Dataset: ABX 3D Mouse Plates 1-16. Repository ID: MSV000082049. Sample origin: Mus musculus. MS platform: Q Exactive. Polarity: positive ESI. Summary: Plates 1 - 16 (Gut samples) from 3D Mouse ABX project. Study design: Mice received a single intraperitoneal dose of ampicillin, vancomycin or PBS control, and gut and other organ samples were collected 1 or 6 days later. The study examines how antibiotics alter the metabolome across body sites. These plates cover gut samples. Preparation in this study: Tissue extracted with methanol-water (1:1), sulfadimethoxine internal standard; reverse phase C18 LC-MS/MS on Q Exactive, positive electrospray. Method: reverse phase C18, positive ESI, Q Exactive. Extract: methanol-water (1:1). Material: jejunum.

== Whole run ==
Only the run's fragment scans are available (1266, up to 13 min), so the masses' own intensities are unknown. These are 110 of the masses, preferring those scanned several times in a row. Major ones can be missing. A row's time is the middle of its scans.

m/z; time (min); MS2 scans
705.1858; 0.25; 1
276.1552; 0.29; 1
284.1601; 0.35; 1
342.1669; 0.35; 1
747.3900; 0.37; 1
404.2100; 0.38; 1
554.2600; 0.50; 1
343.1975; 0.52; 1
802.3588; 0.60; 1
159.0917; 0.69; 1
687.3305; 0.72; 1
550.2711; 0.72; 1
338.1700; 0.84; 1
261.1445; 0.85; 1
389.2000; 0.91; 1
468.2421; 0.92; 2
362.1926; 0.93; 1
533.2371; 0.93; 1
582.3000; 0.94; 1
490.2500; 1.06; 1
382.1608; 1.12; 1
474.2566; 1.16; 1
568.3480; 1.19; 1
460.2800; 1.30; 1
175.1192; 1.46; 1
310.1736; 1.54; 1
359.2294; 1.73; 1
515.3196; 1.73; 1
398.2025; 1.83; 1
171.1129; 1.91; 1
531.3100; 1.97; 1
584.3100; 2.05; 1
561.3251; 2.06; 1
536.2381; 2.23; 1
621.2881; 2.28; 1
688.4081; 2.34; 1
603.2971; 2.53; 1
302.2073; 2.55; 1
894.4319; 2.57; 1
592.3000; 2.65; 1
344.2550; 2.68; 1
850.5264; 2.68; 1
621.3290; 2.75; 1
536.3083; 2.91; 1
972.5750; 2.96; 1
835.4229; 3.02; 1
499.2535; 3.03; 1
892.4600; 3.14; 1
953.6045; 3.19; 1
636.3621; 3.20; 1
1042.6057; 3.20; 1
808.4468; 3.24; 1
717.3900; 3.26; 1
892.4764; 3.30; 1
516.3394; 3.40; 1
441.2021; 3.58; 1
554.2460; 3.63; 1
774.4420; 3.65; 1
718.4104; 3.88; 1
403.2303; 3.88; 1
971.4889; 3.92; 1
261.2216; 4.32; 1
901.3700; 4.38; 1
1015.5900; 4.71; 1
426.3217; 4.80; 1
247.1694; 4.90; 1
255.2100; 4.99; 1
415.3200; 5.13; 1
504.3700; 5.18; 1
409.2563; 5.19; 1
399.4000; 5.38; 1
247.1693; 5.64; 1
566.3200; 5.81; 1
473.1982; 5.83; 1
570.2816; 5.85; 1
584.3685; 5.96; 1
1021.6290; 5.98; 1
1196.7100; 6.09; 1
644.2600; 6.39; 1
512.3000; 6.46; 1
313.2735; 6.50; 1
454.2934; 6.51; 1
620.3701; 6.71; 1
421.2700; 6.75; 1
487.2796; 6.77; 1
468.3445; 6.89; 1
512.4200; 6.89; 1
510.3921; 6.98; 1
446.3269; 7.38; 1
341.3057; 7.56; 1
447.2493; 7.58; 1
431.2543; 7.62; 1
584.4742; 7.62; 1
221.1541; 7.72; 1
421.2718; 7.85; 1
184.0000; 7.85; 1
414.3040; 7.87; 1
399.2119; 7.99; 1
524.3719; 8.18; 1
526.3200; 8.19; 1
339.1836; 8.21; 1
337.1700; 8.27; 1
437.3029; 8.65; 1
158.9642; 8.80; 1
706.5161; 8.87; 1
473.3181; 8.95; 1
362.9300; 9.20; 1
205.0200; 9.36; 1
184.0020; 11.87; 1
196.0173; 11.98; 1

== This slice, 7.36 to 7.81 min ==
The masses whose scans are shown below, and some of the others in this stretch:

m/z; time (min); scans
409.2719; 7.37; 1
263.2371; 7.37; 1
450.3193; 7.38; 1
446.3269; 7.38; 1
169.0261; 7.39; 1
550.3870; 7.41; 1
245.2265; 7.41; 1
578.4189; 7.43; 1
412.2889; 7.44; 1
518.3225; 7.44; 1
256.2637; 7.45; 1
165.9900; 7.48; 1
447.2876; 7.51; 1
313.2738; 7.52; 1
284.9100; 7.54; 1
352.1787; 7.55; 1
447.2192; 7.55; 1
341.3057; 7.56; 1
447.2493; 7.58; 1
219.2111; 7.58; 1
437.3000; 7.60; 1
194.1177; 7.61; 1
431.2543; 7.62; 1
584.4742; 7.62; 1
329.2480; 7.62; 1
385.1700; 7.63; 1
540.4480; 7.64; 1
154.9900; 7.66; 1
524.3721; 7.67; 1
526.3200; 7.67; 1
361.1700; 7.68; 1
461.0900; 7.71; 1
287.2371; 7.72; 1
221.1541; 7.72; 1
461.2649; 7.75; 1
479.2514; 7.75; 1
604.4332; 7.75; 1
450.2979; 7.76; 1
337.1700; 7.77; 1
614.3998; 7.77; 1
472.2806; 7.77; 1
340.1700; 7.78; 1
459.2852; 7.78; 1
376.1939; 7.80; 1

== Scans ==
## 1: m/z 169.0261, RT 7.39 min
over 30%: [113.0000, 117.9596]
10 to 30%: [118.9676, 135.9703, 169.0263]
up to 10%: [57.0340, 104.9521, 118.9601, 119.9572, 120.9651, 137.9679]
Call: Likely formula C4H9O5P ([M+H]+, ion C4H10O5P+). This scan alone may not settle the call.
Candidates for C4H9O5P [M+H]+, with the chance of each:
methyl oxiran-2-ylmethyl hydrogen phosphate, COP(=O)(O)OCC1CO1: 0.12
COP1(=O)OCC(O)CO1: 0.03
none of these: 0.85
Peaks:
57.0340 C3H5O+
113.0000 CH6O4P+
169.0263 C4H10O5P+ precursor

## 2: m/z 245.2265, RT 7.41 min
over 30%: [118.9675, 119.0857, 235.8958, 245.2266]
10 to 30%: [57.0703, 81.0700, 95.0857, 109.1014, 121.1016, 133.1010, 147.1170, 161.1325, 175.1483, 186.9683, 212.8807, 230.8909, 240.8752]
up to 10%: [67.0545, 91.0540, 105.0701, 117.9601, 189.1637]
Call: Composition C18H29+; not identified further.
Candidates for C18H30O [M+H-H2O]+, with the chance of each:
octadeca-7,9,12,15-tetraen-6-ol, CCC=CCC=CCC=CC=CC(O)CCCCC: 0.14
octadeca-4,6,9,12-tetraen-3-ol, CCCCCC=CCC=CCC=CC=CC(O)CC: 0.09
none of these: 0.77
Peaks:
57.0703 C4H9+
67.0545 C5H7+
81.0700 C6H9+
91.0540 C7H7+
95.0857 C7H11+
105.0701 C8H9+
109.1014 C8H13+
119.0857 C9H11+
121.1016 C9H13+
133.1010 C10H13+
147.1170 C11H15+
161.1325 C12H17+
175.1483 C13H19+
189.1637 C14H21+
245.2266 C18H29+ precursor

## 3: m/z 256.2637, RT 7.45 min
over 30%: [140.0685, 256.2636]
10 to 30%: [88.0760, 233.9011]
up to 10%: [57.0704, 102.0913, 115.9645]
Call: Likely formula C16H33NO ([M+H]+, ion C16H34NO+).

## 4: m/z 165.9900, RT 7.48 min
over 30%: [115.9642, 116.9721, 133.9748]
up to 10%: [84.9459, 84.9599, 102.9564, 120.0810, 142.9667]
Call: Reads as inorganic or metal-containing ion.

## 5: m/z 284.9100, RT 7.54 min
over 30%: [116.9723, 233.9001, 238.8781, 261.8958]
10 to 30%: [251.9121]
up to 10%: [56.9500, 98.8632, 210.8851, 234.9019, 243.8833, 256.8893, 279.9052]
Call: Reads as inorganic or metal-containing ion.

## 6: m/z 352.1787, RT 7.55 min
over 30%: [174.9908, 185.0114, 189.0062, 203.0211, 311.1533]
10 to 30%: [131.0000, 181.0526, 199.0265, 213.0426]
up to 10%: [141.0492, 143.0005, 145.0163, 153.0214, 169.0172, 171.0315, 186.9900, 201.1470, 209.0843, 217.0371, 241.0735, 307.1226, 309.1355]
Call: Reads as metal adduct ion.

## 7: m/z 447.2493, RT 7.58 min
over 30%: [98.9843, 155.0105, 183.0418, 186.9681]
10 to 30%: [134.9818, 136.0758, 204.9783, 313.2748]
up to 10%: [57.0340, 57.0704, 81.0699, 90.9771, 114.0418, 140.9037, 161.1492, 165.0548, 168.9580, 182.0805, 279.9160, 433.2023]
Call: Best ion formula, uncertain: C20H41NaO7P+. This scan alone may not settle the call.
Candidates for C20H41O7P [M+Na]+, with the chance of each:
CCCCCCCCCCCCCCCC(=O)OCC(O)COP(=O)(O)OC: 0.38
none of these: 0.62
Peaks:
134.9818 CH5NaO4P+
165.0548 C9H9O3+
313.2748 C19H37O3+

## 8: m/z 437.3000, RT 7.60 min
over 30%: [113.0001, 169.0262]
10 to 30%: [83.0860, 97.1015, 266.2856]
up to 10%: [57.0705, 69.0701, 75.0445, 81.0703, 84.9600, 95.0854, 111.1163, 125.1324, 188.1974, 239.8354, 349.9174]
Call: Fragments with one fitting formula: 125.1324 C9H17+, 97.1015 C7H13+, 95.0854 C7H11+, 83.0860 C6H11+, 81.0703 C6H9+, 75.0445 C3H7O2+, 69.0701 C5H9+, 57.0705 C4H9+.

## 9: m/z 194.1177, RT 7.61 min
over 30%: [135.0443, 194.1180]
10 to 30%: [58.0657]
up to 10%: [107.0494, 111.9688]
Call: [M]+ of C11H16NO2; best candidate, uncertain: (4-carboxyphenyl)methyl-trimethylazanium, C[N+](C)(C)Cc1ccc(C(=O)O)cc1.
Candidates for C11H16NO2 [M]+, with the chance of each:
(4-carboxyphenyl)methyl-trimethylazanium, C[N+](C)(C)Cc1ccc(C(=O)O)cc1: 0.58
(3-carboxyphenyl)methyl-trimethylazanium, C[N+](C)(C)Cc1cccc(C(=O)O)c1: 0.06
none of these: 0.36
Peaks:
58.0657 C3H8N+
107.0494 C7H7O+
135.0443 C8H7O2+
194.1180 C11H16NO2+ precursor

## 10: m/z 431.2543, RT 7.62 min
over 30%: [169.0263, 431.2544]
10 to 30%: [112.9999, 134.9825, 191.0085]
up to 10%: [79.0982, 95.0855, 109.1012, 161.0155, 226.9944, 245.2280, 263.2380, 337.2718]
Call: Best ion formula, uncertain: C20H41NaO6P+.
Candidates for C20H41O6P [M+Na]+, with the chance of each:
CCCCCCCCCCCCCCCC1OCC(COP(=O)(O)OC)O1 (in silico): 0.13
none of these: 0.87
Peaks:
95.0855 C7H11+
109.1012 C8H13+
134.9825 CH5NaO4P+
191.0085 C4H9NaO5P+
337.2718 C19H38NaO3+
431.2544 C20H41NaO6P+ precursor

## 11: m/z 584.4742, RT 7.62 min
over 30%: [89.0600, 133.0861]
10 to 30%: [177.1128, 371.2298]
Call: [M+NH4]+ of C30H62O9; a weak lead is CCCCCCCCCCCCCCOCCOCCOCCOCCOCCOCCOCCOCCO or something close to it.
Peaks:
89.0600 C4H9O2+
133.0861 C6H13O3+
177.1128 C8H17O4+

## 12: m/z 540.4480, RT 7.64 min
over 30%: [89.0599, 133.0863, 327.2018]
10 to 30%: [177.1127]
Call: [M+NH4]+ of C28H58O8; a weak lead is CCCCCCCCCCCCCCOCCOCCOCCOCCOCCOCCOCCO or something close to it.
Peaks:
327.2018 C14H31O8+

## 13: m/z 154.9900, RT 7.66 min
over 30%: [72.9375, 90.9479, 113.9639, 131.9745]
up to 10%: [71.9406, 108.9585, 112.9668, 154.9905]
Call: Reads as inorganic or metal-containing ion.

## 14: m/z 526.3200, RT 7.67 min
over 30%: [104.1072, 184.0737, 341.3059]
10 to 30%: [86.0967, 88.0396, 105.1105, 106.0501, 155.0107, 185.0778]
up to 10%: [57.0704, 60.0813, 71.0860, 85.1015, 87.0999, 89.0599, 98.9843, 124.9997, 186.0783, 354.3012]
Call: Fragments with one fitting formula: 106.0501 C3H8NO3+, 104.1072 C5H14NO+, 88.0396 C3H6NO2+, 86.0967 C5H12N+, 85.1015 C6H13+, 71.0860 C5H11+, 60.0813 C3H10N+, 57.0704 C4H9+.

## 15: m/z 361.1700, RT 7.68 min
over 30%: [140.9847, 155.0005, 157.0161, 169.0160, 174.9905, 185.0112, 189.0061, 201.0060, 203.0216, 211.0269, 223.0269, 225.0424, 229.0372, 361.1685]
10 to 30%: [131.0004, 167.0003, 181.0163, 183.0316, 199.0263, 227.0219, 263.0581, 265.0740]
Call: Probably not a sample metabolite as such: nickel adduct ion, NiC17H35O2S+.

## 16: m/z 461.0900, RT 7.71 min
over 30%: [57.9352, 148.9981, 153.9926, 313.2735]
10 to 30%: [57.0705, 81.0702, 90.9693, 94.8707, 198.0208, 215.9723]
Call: Fragments with one fitting formula: 81.0702 C6H9+, 57.0705 C4H9+.

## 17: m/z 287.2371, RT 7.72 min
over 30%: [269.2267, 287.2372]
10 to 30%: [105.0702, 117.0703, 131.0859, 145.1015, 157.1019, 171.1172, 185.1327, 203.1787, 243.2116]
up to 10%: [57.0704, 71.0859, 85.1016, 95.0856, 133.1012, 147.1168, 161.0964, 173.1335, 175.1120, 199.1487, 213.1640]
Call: Likely formula C20H32O2 ([M+H-H2O]+, ion C20H31O+).
Peaks:
57.0704 C4H9+
71.0859 C5H11+
85.1016 C6H13+
95.0856 C7H11+
105.0702 C8H9+
117.0703 C9H9+
131.0859 C10H11+
133.1012 C10H13+
145.1015 C11H13+
147.1168 C11H15+
157.1019 C12H13+
161.0964 C11H13O+
171.1172 C13H15+
173.1335 C13H17+
175.1120 C12H15O+
185.1327 C14H17+
199.1487 C15H19+
213.1640 C16H21+
243.2116 C18H27+
269.2267 C20H29+
287.2372 C20H31O+ precursor

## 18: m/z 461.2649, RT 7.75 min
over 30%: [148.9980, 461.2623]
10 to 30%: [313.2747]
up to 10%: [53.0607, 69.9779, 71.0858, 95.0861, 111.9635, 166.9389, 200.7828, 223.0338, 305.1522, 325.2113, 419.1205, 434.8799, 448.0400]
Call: Likely formula C21H43O7P ([M+Na]+, ion C21H43NaO7P+). Likely class: Glycerophospholipids. This scan alone may not settle the call.
Candidates for C21H43O7P [M+Na]+, with the chance of each:
CCCCCCCCCCCCCCCC(=O)OCC(O)COP(=O)(OC)OC: 0.17
CCCCCCCCCCCCCCCC(=O)OCC(O)COP(=O)(O)OCC: 0.16
none of these: 0.67
Peaks:
71.0858 C5H11+
95.0861 C7H11+
148.9980 C2H7NaO4P+
223.0338 C5H13NaO6P+
305.1522 C14H26O5P+
313.2747 C19H37O3+
461.2623 C21H43NaO7P+ precursor

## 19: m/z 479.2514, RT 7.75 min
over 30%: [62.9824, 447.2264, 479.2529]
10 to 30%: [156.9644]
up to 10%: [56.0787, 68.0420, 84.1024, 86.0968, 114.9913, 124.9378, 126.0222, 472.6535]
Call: Neutral losses: CH4O to 447.2264. Fragments with one fitting formula: 86.0968 C5H12N+.

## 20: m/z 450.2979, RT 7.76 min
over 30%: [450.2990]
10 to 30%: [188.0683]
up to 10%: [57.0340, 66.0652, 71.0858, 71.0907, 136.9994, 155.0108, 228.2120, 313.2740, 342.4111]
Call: Probably FA 18:2 amide of phenylalanine, C27H41NO3, as [M+Na]+. Another ion of the same compound would help confirm this.
Peaks:
57.0340 C3H5O+
71.0858 C5H11+
188.0683 C9H11NNaO2+
313.2740 C19H37O3+
450.2990 C27H41NNaO3+ precursor

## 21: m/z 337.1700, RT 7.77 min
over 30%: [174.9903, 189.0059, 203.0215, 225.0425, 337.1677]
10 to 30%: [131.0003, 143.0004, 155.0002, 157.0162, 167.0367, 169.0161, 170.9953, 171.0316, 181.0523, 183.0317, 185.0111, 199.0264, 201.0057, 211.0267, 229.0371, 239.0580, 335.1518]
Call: Probably not a sample metabolite as such: nickel adduct ion, NiC15H35O2S+.

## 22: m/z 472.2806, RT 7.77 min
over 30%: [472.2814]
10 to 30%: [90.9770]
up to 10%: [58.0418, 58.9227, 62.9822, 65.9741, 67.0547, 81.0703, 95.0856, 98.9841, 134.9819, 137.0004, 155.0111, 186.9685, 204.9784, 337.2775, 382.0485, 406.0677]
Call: Comes out with scan 20, and together they fit one molecule, C27H41NO3, as [M+Na]+ there and [M+2Na-H]+ here. Without that clue: Best ion formula, uncertain: C22H44NNaO6P+. Another ion of the same compound would help confirm this.

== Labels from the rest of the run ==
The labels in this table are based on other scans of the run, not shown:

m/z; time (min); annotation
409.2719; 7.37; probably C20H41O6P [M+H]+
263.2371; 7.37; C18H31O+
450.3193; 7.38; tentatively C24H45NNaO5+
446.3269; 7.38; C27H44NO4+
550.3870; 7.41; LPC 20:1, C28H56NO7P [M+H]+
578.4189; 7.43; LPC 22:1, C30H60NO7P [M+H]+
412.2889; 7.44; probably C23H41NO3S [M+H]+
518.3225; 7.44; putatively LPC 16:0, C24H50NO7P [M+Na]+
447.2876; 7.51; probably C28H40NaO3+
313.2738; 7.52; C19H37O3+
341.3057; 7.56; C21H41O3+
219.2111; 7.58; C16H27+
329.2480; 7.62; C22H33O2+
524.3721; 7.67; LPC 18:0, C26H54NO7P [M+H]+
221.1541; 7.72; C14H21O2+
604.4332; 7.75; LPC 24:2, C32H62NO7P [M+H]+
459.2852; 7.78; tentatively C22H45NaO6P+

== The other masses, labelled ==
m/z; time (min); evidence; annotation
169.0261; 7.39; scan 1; probably C4H9O5P [M+H]+
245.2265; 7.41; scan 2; C18H29+
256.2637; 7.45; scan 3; probably C16H33NO [M+H]+
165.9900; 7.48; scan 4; probably an inorganic or metal-containing ion
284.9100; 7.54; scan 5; probably an inorganic or metal-containing ion
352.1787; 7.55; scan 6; probably a metal adduct ion
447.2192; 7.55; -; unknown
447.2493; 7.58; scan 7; tentatively C20H41NaO7P+
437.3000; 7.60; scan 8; unknown
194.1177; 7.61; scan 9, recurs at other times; tentatively (4-carboxyphenyl)methyl-trimethylazanium, C11H16NO2 [M]+, usually a lab contaminant (perhaps background, or a peak's tail)
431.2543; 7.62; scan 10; tentatively C20H41NaO6P+
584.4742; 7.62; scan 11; tentatively CCCCCCCCCCCCCCOCCOCCOCCOCCOCCOCCOCCOCCO or an isomer, C30H62O9 [M+NH4]+, usually a lab contaminant
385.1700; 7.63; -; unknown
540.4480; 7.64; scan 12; tentatively CCCCCCCCCCCCCCOCCOCCOCCOCCOCCOCCOCCO or an isomer, C28H58O8 [M+NH4]+, usually a lab contaminant
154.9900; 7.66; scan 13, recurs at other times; probably an inorganic or metal-containing ion (perhaps background, or a peak's tail)
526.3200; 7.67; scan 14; unknown
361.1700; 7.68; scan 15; probably a nickel adduct ion
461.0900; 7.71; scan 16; unknown
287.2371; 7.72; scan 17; probably C20H32O2 [M+H-H2O]+
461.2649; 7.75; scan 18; probably C21H43O7P [M+Na]+
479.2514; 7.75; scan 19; unknown
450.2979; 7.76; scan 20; likely FA 18:2 amide of phenylalanine, C27H41NO3 [M+Na]+
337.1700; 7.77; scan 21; probably a nickel adduct ion
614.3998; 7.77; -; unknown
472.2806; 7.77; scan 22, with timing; tentatively C22H44NNaO6P+, though it may just be [M+2Na-H]+ of the molecule that gives 450.2979 (likely FA 18:2 amide of phenylalanine)
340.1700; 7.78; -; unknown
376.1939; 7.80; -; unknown